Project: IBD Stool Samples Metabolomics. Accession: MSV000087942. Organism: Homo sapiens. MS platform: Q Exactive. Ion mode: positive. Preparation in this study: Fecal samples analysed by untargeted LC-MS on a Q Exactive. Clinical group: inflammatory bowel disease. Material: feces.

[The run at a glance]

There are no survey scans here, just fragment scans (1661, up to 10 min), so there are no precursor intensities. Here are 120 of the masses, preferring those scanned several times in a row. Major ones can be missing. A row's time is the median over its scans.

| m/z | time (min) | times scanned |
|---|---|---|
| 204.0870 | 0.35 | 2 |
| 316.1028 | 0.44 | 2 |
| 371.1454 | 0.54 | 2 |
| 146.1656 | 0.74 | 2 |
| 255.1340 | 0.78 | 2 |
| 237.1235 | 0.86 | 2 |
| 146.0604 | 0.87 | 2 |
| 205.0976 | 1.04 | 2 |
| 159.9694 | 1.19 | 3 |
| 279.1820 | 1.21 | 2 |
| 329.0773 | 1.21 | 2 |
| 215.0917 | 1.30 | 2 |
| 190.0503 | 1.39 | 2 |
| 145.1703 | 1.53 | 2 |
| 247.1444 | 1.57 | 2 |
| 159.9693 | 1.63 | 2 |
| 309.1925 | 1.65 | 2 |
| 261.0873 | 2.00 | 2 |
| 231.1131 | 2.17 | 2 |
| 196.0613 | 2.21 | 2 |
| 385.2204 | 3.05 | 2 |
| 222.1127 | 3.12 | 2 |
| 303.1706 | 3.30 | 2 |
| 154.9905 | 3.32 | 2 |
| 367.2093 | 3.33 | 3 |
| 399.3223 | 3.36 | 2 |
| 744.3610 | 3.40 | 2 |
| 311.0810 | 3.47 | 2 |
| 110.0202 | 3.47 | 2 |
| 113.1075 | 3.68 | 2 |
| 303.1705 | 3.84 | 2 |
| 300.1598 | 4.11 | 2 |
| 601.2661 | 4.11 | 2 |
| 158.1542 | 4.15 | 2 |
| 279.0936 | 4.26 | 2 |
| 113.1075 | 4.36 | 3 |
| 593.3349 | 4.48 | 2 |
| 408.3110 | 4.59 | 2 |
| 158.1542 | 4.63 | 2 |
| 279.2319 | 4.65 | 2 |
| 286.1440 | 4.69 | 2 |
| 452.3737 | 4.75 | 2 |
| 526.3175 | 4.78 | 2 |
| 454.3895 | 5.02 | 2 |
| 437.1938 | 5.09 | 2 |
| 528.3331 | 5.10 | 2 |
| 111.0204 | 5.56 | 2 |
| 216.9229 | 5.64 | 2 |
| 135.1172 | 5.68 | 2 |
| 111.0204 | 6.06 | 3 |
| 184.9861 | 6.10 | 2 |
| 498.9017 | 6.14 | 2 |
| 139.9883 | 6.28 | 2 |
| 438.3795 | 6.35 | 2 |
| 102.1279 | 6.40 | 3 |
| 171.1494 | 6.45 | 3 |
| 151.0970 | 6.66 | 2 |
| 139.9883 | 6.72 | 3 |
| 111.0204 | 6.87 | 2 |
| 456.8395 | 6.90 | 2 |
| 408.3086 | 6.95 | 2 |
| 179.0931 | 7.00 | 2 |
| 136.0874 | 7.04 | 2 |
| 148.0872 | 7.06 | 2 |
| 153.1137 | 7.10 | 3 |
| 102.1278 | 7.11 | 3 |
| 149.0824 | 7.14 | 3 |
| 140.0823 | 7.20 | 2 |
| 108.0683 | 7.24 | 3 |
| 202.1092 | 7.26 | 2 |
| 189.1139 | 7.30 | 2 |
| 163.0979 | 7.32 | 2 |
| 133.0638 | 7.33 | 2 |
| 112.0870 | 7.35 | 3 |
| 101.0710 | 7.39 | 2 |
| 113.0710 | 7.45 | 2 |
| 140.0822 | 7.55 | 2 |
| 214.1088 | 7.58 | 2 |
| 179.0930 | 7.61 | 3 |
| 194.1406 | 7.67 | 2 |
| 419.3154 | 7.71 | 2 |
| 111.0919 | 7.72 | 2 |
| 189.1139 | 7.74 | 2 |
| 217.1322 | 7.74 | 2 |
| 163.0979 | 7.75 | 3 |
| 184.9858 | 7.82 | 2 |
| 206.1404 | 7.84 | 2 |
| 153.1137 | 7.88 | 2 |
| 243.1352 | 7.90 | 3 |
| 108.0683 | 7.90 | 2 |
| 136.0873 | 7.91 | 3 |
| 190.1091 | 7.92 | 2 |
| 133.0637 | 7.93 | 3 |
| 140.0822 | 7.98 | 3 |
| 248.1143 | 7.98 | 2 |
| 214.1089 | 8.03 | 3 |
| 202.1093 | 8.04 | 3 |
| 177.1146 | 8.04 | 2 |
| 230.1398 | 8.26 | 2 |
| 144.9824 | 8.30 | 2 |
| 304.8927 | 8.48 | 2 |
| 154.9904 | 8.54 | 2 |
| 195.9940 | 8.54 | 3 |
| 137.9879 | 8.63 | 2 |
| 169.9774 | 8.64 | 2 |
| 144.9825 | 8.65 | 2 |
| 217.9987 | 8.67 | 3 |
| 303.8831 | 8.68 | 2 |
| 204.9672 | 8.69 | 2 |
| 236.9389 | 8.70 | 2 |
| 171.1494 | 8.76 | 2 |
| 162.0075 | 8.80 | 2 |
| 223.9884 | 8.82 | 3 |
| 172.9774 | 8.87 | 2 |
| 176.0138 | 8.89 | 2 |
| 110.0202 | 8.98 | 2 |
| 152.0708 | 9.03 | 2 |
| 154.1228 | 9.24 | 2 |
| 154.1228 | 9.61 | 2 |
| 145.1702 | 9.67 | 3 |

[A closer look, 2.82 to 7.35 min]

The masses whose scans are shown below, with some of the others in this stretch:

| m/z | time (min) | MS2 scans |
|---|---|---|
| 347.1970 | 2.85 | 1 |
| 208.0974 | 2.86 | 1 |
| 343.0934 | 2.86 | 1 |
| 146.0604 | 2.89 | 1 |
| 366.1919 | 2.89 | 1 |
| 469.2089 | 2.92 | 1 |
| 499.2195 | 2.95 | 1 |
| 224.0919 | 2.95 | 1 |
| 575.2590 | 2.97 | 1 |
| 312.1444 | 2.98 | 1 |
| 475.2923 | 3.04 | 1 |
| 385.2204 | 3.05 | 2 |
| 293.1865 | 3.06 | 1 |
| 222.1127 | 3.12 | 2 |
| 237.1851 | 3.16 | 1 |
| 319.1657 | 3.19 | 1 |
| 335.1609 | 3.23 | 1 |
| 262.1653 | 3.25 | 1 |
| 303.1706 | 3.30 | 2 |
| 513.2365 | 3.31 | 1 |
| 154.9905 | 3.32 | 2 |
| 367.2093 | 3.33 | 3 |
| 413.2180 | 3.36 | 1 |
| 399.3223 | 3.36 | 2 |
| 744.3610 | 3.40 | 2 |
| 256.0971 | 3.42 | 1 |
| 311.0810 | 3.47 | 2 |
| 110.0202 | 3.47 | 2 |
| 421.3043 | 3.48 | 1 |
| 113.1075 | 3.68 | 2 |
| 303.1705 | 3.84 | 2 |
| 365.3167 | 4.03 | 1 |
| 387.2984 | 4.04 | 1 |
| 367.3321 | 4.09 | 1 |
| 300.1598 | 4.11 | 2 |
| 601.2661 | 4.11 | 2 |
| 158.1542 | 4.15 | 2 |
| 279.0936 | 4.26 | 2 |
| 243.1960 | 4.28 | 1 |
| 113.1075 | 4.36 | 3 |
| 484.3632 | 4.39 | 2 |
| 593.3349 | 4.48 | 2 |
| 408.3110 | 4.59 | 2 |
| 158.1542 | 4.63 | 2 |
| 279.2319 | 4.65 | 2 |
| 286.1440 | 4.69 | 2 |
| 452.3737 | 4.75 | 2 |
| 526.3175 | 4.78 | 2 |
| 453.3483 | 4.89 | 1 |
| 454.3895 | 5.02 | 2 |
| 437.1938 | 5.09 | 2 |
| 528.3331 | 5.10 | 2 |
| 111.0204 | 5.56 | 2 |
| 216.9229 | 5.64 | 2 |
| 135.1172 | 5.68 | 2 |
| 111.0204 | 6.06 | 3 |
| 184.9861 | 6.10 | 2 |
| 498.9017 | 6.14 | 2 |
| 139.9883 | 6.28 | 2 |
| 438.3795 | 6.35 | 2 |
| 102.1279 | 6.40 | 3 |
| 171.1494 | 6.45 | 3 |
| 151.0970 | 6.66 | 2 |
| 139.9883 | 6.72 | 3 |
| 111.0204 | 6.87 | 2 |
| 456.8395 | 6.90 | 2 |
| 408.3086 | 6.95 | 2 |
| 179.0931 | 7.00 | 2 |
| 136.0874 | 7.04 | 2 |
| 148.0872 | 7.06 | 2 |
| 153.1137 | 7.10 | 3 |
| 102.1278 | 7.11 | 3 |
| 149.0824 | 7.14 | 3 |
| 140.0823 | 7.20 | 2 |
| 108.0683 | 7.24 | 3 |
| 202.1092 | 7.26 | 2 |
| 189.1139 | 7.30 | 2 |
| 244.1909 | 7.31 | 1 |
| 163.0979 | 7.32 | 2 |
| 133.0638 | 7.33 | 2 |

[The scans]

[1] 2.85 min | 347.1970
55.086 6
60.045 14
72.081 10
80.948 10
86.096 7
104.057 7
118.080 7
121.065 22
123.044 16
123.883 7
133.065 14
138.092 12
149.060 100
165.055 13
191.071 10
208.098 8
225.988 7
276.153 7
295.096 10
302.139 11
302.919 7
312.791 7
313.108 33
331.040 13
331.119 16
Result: Ion formula probably C19H27N2O4+.
Annotated peaks:
  60.045 C2H6NO+
  72.081 C4H10N+
  86.096 C5H12N+
  121.065 C8H9O+
  123.044 C7H7O2+
  133.065 C9H9O+
  138.092 C8H12NO+
  149.060 C9H9O2+
  165.055 C9H9O3+
  191.071 C11H11O3+
  208.098 C11H14NO3+
  302.139 C17H20NO4+

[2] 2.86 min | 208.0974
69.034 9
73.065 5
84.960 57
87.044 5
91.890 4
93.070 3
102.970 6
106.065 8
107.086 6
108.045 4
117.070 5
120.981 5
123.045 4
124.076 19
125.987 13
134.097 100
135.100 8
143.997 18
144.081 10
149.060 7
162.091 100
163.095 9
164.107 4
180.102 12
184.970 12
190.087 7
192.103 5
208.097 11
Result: Composition C11H14NO3+; not identified further.
Annotated peaks:
  69.034 C4H5O+
  73.065 C4H9O+
  87.044 C4H7O2+
  106.065 C7H8N+
  107.086 C8H11+
  117.070 C9H9+
  124.076 C7H10NO+
  134.097 C9H12N+
  144.081 C10H10N+
  149.060 C9H9O2+
  162.091 C10H12NO+
  164.107 C10H14NO+
  180.102 C10H14NO2+
  190.087 C11H12NO2+
  208.097 precursor

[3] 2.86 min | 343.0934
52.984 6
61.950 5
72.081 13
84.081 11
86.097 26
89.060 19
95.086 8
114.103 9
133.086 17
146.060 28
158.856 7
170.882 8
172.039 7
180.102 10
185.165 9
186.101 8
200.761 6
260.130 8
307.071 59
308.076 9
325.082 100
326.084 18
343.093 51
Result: Composition C17H15N2O6+; not identified further.
Annotated peaks:
  146.060 C9H8NO+
  172.039 C10H6NO2+
  307.071 C17H11N2O4+
  325.082 C17H13N2O5+
  343.093 precursor

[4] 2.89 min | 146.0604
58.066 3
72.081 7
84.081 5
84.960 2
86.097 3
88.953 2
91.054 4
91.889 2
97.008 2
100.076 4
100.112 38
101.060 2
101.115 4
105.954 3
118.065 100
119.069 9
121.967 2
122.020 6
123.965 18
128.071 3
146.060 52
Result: Composition C9H8NO+; not identified further.
Annotated peaks:
  91.054 C7H7+
  118.065 C8H8N+
  146.060 precursor

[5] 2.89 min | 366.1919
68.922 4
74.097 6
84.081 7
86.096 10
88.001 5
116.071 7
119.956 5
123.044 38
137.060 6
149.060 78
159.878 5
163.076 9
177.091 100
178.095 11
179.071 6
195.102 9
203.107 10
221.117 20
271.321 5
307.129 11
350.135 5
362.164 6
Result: Ion formula probably C19H28NO6+.
Annotated peaks:
  74.097 C4H12N+
  84.081 C5H10N+
  86.096 C5H12N+
  116.071 C5H10NO2+
  123.044 C7H7O2+
  137.060 C8H9O2+
  149.060 C9H9O2+
  163.076 C10H11O2+
  177.091 C11H13O2+
  179.071 C10H11O3+
  195.102 C11H15O3+
  203.107 C13H15O2+
  221.117 C13H17O3+

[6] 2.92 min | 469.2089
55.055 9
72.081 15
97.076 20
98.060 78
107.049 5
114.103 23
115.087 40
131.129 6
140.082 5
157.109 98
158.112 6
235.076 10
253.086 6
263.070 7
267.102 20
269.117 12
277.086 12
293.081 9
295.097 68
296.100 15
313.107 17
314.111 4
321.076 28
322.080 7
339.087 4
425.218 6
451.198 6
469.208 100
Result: Likely formula C24H28N4O6 ([M+H]+, ion C24H29N4O6+).
Annotated peaks:
  55.055 C4H7+
  72.081 C4H10N+
  97.076 C5H9N2+
  98.060 C5H8NO+
  107.049 C7H7O+
  114.103 C5H12N3+
  115.087 C5H11N2O+
  131.129 C5H15N4+
  140.082 C6H10N3O+
  157.109 C6H13N4O+
  235.076 C16H11O2+
  253.086 C16H13O3+
  263.070 C17H11O3+
  267.102 C17H15O3+
  269.117 C17H17O3+
  277.086 C18H13O3+
  293.081 C18H13O4+
  295.097 C18H15O4+
  313.107 C18H17O5+
  321.076 C19H13O5+
  339.087 C19H15O6+
  425.218 C23H29N4O4+
  451.198 C24H27N4O5+
  469.208 precursor

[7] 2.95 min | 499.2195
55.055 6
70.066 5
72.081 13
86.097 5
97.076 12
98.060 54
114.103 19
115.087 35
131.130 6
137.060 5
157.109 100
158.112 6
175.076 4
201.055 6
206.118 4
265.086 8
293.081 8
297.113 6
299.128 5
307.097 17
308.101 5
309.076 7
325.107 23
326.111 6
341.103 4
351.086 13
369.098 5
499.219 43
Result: Likely formula C25H30N4O7 ([M+H]+, ion C25H31N4O7+).
Annotated peaks:
  55.055 C4H7+
  70.066 C4H8N+
  72.081 C4H10N+
  86.097 C5H12N+
  97.076 C5H9N2+
  98.060 C5H8NO+
  114.103 C5H12N3+
  115.087 C5H11N2O+
  131.130 C5H15N4+
  137.060 C8H9O2+
  157.109 C6H13N4O+
  175.076 C11H11O2+
  201.055 C12H9O3+
  206.118 C12H16NO2+
  265.086 C17H13O3+
  293.081 C18H13O4+
  297.113 C18H17O4+
  299.128 C18H19O4+
  307.097 C19H15O4+
  309.076 C18H13O5+
  325.107 C19H17O5+
  351.086 C20H15O6+
  369.098 C20H17O7+
  499.219 precursor
Candidates for C25H30N4O7 [M+H]+, with the chance of each:
  13% COc1cc(C2Oc3c(OC)cc(C=CC(=O)O)cc3C2C(=O)NCCCCNC(=N)N)ccc1O (in silico)
  87% something else

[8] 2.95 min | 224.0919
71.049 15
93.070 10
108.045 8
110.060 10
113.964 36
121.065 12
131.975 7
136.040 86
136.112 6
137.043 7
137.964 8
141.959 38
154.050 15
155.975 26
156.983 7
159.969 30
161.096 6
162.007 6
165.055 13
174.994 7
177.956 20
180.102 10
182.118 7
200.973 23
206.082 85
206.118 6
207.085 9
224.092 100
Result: Likely formula C11H13NO4 ([M+H]+, ion C11H14NO4+). Likely class: Benzene and substituted derivatives.
Annotated peaks:
  71.049 C4H7O+
  93.070 C7H9+
  108.045 C6H6NO+
  110.060 C6H8NO+
  121.065 C8H9O+
  136.040 C7H6NO2+
  136.112 C9H14N+
  154.050 C7H8NO3+
  165.055 C9H9O3+
  180.102 C10H14NO2+
  206.082 C11H12NO3+
  224.092 precursor
Candidates for C11H13NO4 [M+H]+, with the chance of each:
  47% 5-(butanoylamino)-2-hydroxybenzoic acid, CCCC(=O)Nc1ccc(O)c(C(=O)O)c1
  6% 2-hydroxy-5-(2-methylpropanoylamino)benzoic acid, CC(C)C(=O)Nc1ccc(O)c(C(=O)O)c1
  47% something else

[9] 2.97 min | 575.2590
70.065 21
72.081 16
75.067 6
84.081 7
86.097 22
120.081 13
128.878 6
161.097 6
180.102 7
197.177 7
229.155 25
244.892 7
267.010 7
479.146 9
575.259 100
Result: Low-mass fragments fit 120.081 C8H10N+, 86.097 C5H12N+, 84.081 C5H10N+, 72.081 C4H10N+, 70.065 C4H8N+. Formula: undetermined. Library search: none.

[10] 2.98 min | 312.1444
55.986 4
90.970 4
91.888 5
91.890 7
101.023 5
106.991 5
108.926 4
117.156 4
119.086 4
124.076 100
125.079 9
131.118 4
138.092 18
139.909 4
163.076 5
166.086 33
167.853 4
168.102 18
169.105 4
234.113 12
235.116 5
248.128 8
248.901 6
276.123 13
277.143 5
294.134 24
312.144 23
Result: Likely formula C15H21NO6 ([M+H]+, ion C15H22NO6+).
Annotated peaks:
  101.023 C4H5O3+
  124.076 C7H10NO+
  138.092 C8H12NO+
  163.076 C10H11O2+
  166.086 C9H12NO2+
  168.102 C9H14NO2+
  234.113 C13H16NO3+
  248.128 C14H18NO3+
  276.123 C15H18NO4+
  294.134 C15H20NO5+
  312.144 precursor

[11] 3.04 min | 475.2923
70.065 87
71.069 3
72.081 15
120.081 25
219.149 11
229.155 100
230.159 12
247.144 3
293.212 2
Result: Composition C25H39N4O5+; not identified further. Likely class: Polypeptides.
Annotated peaks:
  70.065 C4H8N+
  72.081 C4H10N+
  120.081 C8H10N+
  219.149 C13H19N2O+
  229.155 C11H21N2O3+

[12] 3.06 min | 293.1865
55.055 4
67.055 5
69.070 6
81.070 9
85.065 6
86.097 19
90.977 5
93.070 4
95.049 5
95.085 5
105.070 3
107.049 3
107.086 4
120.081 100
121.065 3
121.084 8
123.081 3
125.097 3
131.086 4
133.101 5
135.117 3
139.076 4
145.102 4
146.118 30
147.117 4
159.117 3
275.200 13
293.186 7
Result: Likely formula C16H24N2O3 ([M+H]+, ion C16H25N2O3+). Likely class: Carboxylic acids and derivatives.
Annotated peaks:
  55.055 C4H7+
  67.055 C5H7+
  69.070 C5H9+
  81.070 C6H9+
  85.065 C5H9O+
  86.097 C5H12N+
  95.049 C6H7O+
  95.085 C7H11+
  107.086 C8H11+
  120.081 C8H10N+
  131.086 C10H11+
  133.101 C10H13+
  139.076 C8H11O2+
  145.102 C11H13+
  146.118 C7H16NO2+
  293.186 precursor
Candidates for C16H24N2O3 [M+H]+, with the chance of each:
  20% COC(=O)C(CC(C)C)NC(=O)C(N)Cc1ccccc1
  80% something else

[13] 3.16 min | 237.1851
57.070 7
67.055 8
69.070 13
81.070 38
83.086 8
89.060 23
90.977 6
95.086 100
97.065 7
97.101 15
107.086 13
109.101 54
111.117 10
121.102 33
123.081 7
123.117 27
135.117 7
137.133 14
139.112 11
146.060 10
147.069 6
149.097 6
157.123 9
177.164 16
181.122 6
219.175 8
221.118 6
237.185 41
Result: Likely formula C15H24O2 ([M+H]+, ion C15H25O2+).
Annotated peaks:
  57.070 C4H9+
  67.055 C5H7+
  69.070 C5H9+
  81.070 C6H9+
  83.086 C6H11+
  95.086 C7H11+
  97.065 C6H9O+
  97.101 C7H13+
  107.086 C8H11+
  109.101 C8H13+
  111.117 C8H15+
  121.102 C9H13+
  123.081 C8H11O+
  123.117 C9H15+
  135.117 C10H15+
  137.133 C10H17+
  139.112 C9H15O+
  149.097 C10H13O+
  157.123 C9H17O2+
  177.164 C13H21+
  181.122 C11H17O2+
  219.175 C15H23O+
  237.185 precursor

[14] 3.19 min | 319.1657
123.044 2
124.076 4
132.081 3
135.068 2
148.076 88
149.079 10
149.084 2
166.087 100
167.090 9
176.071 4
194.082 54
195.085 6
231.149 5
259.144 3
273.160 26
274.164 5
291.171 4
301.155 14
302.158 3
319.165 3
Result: Composition C17H23N2O4+; not identified further.
Annotated peaks:
  148.076 C9H10NO+
  166.087 C9H12NO2+
  176.071 C10H10NO2+
  194.082 C10H12NO3+
  231.149 C14H19N2O+
  273.160 C16H21N2O2+
  301.155 C17H21N2O3+
  319.165 precursor

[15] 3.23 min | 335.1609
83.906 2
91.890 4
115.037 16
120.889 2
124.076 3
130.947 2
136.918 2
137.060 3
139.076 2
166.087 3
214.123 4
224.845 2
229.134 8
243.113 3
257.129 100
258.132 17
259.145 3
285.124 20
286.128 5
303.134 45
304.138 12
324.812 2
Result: Likely formula C17H22N2O5 ([M+H]+, ion C17H23N2O5+).
Annotated peaks:
  229.134 C14H17N2O+
  257.129 C15H17N2O2+
  285.124 C16H17N2O3+
  303.134 C16H19N2O4+

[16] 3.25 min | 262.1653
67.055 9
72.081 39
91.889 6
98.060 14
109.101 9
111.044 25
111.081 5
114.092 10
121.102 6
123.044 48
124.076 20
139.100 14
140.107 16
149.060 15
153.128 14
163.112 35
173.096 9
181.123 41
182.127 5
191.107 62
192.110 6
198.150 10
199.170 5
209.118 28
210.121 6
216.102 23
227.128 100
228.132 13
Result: Composition C12H24NO5+; not identified further.
Annotated peaks:
  67.055 C5H7+
  109.101 C8H13+
  111.044 C6H7O2+
  111.081 C7H11O+
  121.102 C9H13+
  123.044 C7H7O2+
  149.060 C9H9O2+
  153.128 C10H17O+
  163.112 C11H15O+
  173.096 C12H13O+
  181.123 C11H17O2+
  191.107 C12H15O2+
  198.150 C11H20NO2+
  209.118 C12H17O3+
  227.128 C12H19O4+

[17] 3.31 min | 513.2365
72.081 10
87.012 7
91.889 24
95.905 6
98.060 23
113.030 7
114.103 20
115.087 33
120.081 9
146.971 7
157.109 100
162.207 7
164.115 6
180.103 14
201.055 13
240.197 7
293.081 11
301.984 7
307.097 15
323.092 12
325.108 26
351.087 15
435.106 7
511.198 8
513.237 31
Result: Low-mass fragments fit 157.109 C6H13N4O+, 120.081 C8H10N+, 115.087 C5H11N2O+, 114.103 C5H12N3+, 98.060 C5H8NO+, 72.081 C4H10N+. Formula: undetermined. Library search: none.

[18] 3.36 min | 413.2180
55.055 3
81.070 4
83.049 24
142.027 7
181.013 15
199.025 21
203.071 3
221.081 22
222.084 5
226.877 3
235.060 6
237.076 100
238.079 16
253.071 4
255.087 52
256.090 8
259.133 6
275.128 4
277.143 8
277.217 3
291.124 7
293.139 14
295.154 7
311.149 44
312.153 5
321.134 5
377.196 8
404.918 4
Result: Ion formula probably C21H33O8+.
Annotated peaks:
  81.070 C6H9+
  83.049 C5H7O+
  181.013 C8H5O5+
  199.025 C8H7O6+
  221.081 C12H13O4+
  237.076 C12H13O5+
  253.071 C12H13O6+
  255.087 C12H15O6+
  277.143 C16H21O4+
  293.139 C16H21O5+
  295.154 C16H23O5+
  311.149 C16H23O6+
  377.196 C21H29O6+

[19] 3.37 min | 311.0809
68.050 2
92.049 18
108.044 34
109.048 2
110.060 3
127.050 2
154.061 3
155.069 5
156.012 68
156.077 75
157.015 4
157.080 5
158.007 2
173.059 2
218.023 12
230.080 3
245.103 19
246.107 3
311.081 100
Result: C12H14N4O4S, seen as [M+H]+. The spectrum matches Sulfadimethoxine, c1cc(N)ccc1S(=O)(=O)Nc1cc(OC)nc(OC)n1 (MSI level 2). Ambiguous: Sulfadoxine (COc1ncnc(NS(=O)(=O)c2ccc(N)cc2)c1OC) fits too. Belongs to Benzenoids / Benzene and substituted derivatives.
Annotated peaks:
  92.049 C6H6N+
  108.044 C6H6NO+
  110.060 C6H8NO+
  127.050 C5H7N2O2+
  154.061 C6H8N3O2+
  156.012 C6H6NO2S+
  156.077 C6H10N3O2+
  218.023 C6H8N3O4S+
  245.103 C12H13N4O2+
  311.081 precursor

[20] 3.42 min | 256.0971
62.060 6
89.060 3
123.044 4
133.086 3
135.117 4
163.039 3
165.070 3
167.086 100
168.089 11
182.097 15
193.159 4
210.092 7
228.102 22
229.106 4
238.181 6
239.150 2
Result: Ion formula probably C15H14NO3+. The call may need more than this one scan.
Annotated peaks:
  167.086 C13H11+
  182.097 C13H12N+
  210.092 C14H12NO+
  228.102 C14H14NO2+

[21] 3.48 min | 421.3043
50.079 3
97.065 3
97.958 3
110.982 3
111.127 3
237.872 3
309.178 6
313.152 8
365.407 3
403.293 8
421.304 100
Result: Composition C22H42N2NaO4+; not identified further. Another ion of the same compound would help confirm this.

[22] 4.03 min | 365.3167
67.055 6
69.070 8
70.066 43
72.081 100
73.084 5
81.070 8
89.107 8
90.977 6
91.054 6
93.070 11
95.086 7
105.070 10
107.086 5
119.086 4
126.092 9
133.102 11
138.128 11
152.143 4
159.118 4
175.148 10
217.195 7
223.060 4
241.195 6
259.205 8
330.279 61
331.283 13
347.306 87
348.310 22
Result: Tentatively the lipid FA 18:3;O amide of putrescine (C22H40N2O2, [M+H]+).
Annotated peaks:
  67.055 C5H7+
  69.070 C5H9+
  70.066 C4H8N+
  72.081 C4H10N+
  81.070 C6H9+
  89.107 C4H13N2+
  91.054 C7H7+
  93.070 C7H9+
  95.086 C7H11+
  105.070 C8H9+
  107.086 C8H11+
  119.086 C9H11+
  126.092 C7H12NO+
  133.102 C10H13+
  138.128 C9H16N+
  152.143 C10H18N+
  159.118 C12H15+
  175.148 C13H19+
  217.195 C16H25+
  330.279 C22H36NO+
  347.306 C22H39N2O+

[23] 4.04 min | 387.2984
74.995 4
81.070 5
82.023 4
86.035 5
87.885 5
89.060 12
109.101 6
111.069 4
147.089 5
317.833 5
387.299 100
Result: Elutes with scan 22, and together they fit one molecule, C22H40N2O2, as [M+H]+ there and [M+Na]+ here. Tentatively the lipid FA 18:3;O amide of putrescine (C22H40N2O2, [M+Na]+). Another ion of the same compound would help confirm this.
Annotated peaks:
  81.070 C6H9+
  109.101 C8H13+
  147.089 C7H12N2Na+
  387.299 precursor

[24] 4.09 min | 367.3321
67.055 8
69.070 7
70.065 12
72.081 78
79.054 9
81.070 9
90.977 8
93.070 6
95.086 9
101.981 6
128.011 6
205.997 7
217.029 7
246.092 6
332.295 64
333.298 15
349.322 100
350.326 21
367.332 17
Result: Tentatively the lipid FA 18:2;O amide of putrescine (C22H42N2O2, [M+H]+).
Annotated peaks:
  67.055 C5H7+
  69.070 C5H9+
  70.065 C4H8N+
  72.081 C4H10N+
  79.054 C6H7+
  81.070 C6H9+
  93.070 C7H9+
  95.086 C7H11+
  332.295 C22H38NO+
  349.322 C22H41N2O+
  367.332 precursor

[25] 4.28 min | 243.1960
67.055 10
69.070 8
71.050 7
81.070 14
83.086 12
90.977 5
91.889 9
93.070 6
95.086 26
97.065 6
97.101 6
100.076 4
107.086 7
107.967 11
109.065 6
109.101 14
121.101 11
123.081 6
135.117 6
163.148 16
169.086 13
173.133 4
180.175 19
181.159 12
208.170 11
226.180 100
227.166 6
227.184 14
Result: Low-mass fragments fit 109.101 C8H13+, 97.101 C7H13+, 97.065 C6H9O+, 95.086 C7H11+, 83.086 C6H11+, 81.070 C6H9+, 71.050 C4H7O+, 69.070 C5H9+, 67.055 C5H7+. Formula: undetermined. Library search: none.

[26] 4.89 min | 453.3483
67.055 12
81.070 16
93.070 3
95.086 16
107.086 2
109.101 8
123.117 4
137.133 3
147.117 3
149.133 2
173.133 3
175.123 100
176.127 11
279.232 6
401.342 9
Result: Ion formula probably C29H45N2O2+.
Annotated peaks:
  67.055 C5H7+
  81.070 C6H9+
  95.086 C7H11+
  109.101 C8H13+
  123.117 C9H15+
  175.123 C11H15N2+
  279.232 C18H31O2+

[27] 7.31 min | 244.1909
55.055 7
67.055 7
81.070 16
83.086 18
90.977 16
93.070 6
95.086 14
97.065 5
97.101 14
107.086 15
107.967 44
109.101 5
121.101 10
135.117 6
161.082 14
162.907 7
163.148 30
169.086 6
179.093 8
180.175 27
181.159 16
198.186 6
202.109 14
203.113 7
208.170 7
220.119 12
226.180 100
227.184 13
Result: Likely formula C13H25NO3 ([M+H]+, ion C13H26NO3+). Likely class: Fatty Acyls. A better scan would help confirm this.
Annotated peaks:
  55.055 C4H7+
  67.055 C5H7+
  81.070 C6H9+
  83.086 C6H11+
  93.070 C7H9+
  95.086 C7H11+
  97.065 C6H9O+
  97.101 C7H13+
  107.086 C8H11+
  109.101 C8H13+
  121.101 C9H13+
  135.117 C10H15+
  163.148 C12H19+
  180.175 C12H22N+
  181.159 C12H21O+
  198.186 C12H24NO+
  208.170 C13H22NO+
  226.180 C13H24NO2+
Candidates for C13H25NO3 [M+H]+, with the chance of each:
  12% 13-amino-13-oxotridecanoic acid, NC(=O)CCCCCCCCCCCC(=O)O (in silico)
  4% N-Undecanoylglycine, CCCCCCCCCCC(=O)NCC(=O)O
  84% something else

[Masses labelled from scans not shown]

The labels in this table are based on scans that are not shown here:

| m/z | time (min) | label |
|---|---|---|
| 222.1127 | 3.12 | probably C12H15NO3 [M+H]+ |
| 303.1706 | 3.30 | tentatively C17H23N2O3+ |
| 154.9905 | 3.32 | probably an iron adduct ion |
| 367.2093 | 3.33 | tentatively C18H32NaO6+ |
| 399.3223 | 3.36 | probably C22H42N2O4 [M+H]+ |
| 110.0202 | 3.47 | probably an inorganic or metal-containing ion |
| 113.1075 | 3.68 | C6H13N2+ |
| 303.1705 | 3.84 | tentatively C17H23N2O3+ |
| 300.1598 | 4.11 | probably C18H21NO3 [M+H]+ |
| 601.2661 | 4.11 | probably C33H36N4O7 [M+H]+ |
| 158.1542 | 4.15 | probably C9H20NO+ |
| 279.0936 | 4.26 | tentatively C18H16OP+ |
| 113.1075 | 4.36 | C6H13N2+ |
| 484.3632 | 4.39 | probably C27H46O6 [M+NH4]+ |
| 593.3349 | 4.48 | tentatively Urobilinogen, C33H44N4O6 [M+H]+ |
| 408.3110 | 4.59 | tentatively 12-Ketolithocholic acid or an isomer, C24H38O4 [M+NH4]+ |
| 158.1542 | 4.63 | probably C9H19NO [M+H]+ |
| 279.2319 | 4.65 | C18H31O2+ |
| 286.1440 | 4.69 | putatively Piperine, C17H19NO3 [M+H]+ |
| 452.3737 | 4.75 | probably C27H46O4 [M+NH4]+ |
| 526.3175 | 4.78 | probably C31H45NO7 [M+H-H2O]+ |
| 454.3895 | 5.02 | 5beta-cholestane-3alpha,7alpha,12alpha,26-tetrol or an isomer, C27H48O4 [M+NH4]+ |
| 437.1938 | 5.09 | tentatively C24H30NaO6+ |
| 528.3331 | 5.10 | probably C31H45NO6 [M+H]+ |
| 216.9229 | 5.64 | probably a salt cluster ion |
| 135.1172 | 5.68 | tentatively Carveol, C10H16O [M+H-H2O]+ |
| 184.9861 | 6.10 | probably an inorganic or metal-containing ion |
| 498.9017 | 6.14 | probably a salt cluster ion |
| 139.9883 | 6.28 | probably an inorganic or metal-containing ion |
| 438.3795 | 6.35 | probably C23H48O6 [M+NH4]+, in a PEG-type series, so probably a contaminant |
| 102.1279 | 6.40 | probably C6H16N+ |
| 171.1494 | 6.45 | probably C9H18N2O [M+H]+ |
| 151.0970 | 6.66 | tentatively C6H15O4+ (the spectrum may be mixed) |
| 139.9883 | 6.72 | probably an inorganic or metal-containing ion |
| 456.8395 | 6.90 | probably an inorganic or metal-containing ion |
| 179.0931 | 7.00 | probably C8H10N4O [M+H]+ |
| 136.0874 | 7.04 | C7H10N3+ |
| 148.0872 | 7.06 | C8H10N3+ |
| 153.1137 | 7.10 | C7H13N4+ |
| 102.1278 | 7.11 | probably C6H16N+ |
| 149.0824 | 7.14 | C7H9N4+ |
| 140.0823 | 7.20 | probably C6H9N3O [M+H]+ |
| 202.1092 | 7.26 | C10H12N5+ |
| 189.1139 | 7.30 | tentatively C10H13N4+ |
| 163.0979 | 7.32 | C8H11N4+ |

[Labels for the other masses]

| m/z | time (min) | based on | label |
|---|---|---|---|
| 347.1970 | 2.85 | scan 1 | tentatively C19H27N2O4+ |
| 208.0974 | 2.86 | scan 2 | C11H14NO3+ |
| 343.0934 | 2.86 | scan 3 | C17H15N2O6+ |
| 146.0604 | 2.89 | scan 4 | C9H8NO+ |
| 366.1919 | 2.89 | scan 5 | tentatively C19H28NO6+ |
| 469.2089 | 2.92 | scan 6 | probably C24H28N4O6 [M+H]+ |
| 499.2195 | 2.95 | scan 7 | probably C25H30N4O7 [M+H]+ |
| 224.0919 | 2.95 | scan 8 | probably C11H13NO4 [M+H]+ |
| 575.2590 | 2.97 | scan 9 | unknown |
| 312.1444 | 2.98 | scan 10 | probably C15H21NO6 [M+H]+ |
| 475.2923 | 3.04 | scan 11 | C25H39N4O5+ |
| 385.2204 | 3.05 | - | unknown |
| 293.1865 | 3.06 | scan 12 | probably C16H24N2O3 [M+H]+ |
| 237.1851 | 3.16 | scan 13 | probably C15H24O2 [M+H]+ |
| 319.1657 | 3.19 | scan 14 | C17H23N2O4+ |
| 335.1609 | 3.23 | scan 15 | probably C17H22N2O5 [M+H]+ |
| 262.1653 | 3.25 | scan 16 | C12H24NO5+ |
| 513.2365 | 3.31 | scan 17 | unknown |
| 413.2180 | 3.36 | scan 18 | tentatively C21H33O8+ |
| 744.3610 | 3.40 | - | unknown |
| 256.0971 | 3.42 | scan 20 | tentatively C15H14NO3+ |
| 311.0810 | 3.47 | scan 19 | putatively Sulfadimethoxine or an isomer, C12H14N4O4S [M+H]+, often an added standard |
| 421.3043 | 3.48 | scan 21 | probably C22H42N2NaO4+ |
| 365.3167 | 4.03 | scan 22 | tentatively FA 18:3;O amide of putrescine, C22H40N2O2 [M+H]+ |
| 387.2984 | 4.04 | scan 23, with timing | probably [M+Na]+ of the molecule that gives 365.3167 (tentatively FA 18:3;O amide of putrescine) |
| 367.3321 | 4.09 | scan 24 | tentatively FA 18:2;O amide of putrescine, C22H42N2O2 [M+H]+ |
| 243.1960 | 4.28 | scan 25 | unknown |
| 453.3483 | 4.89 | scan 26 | tentatively C29H45N2O2+ |
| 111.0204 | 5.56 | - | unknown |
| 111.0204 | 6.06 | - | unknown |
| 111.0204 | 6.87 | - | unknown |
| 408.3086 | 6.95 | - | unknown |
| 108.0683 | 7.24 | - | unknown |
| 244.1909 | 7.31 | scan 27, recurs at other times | probably C13H25NO3 [M+H]+ (perhaps background, or a peak's tail) |
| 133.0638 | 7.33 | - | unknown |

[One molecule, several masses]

- At 4.03 min, 2 masses probably come from one molecule, tentatively FA 18:3;O amide of putrescine (C22H40N2O2): 365.3167 [M+H]+ and 387.2984 [M+Na]+.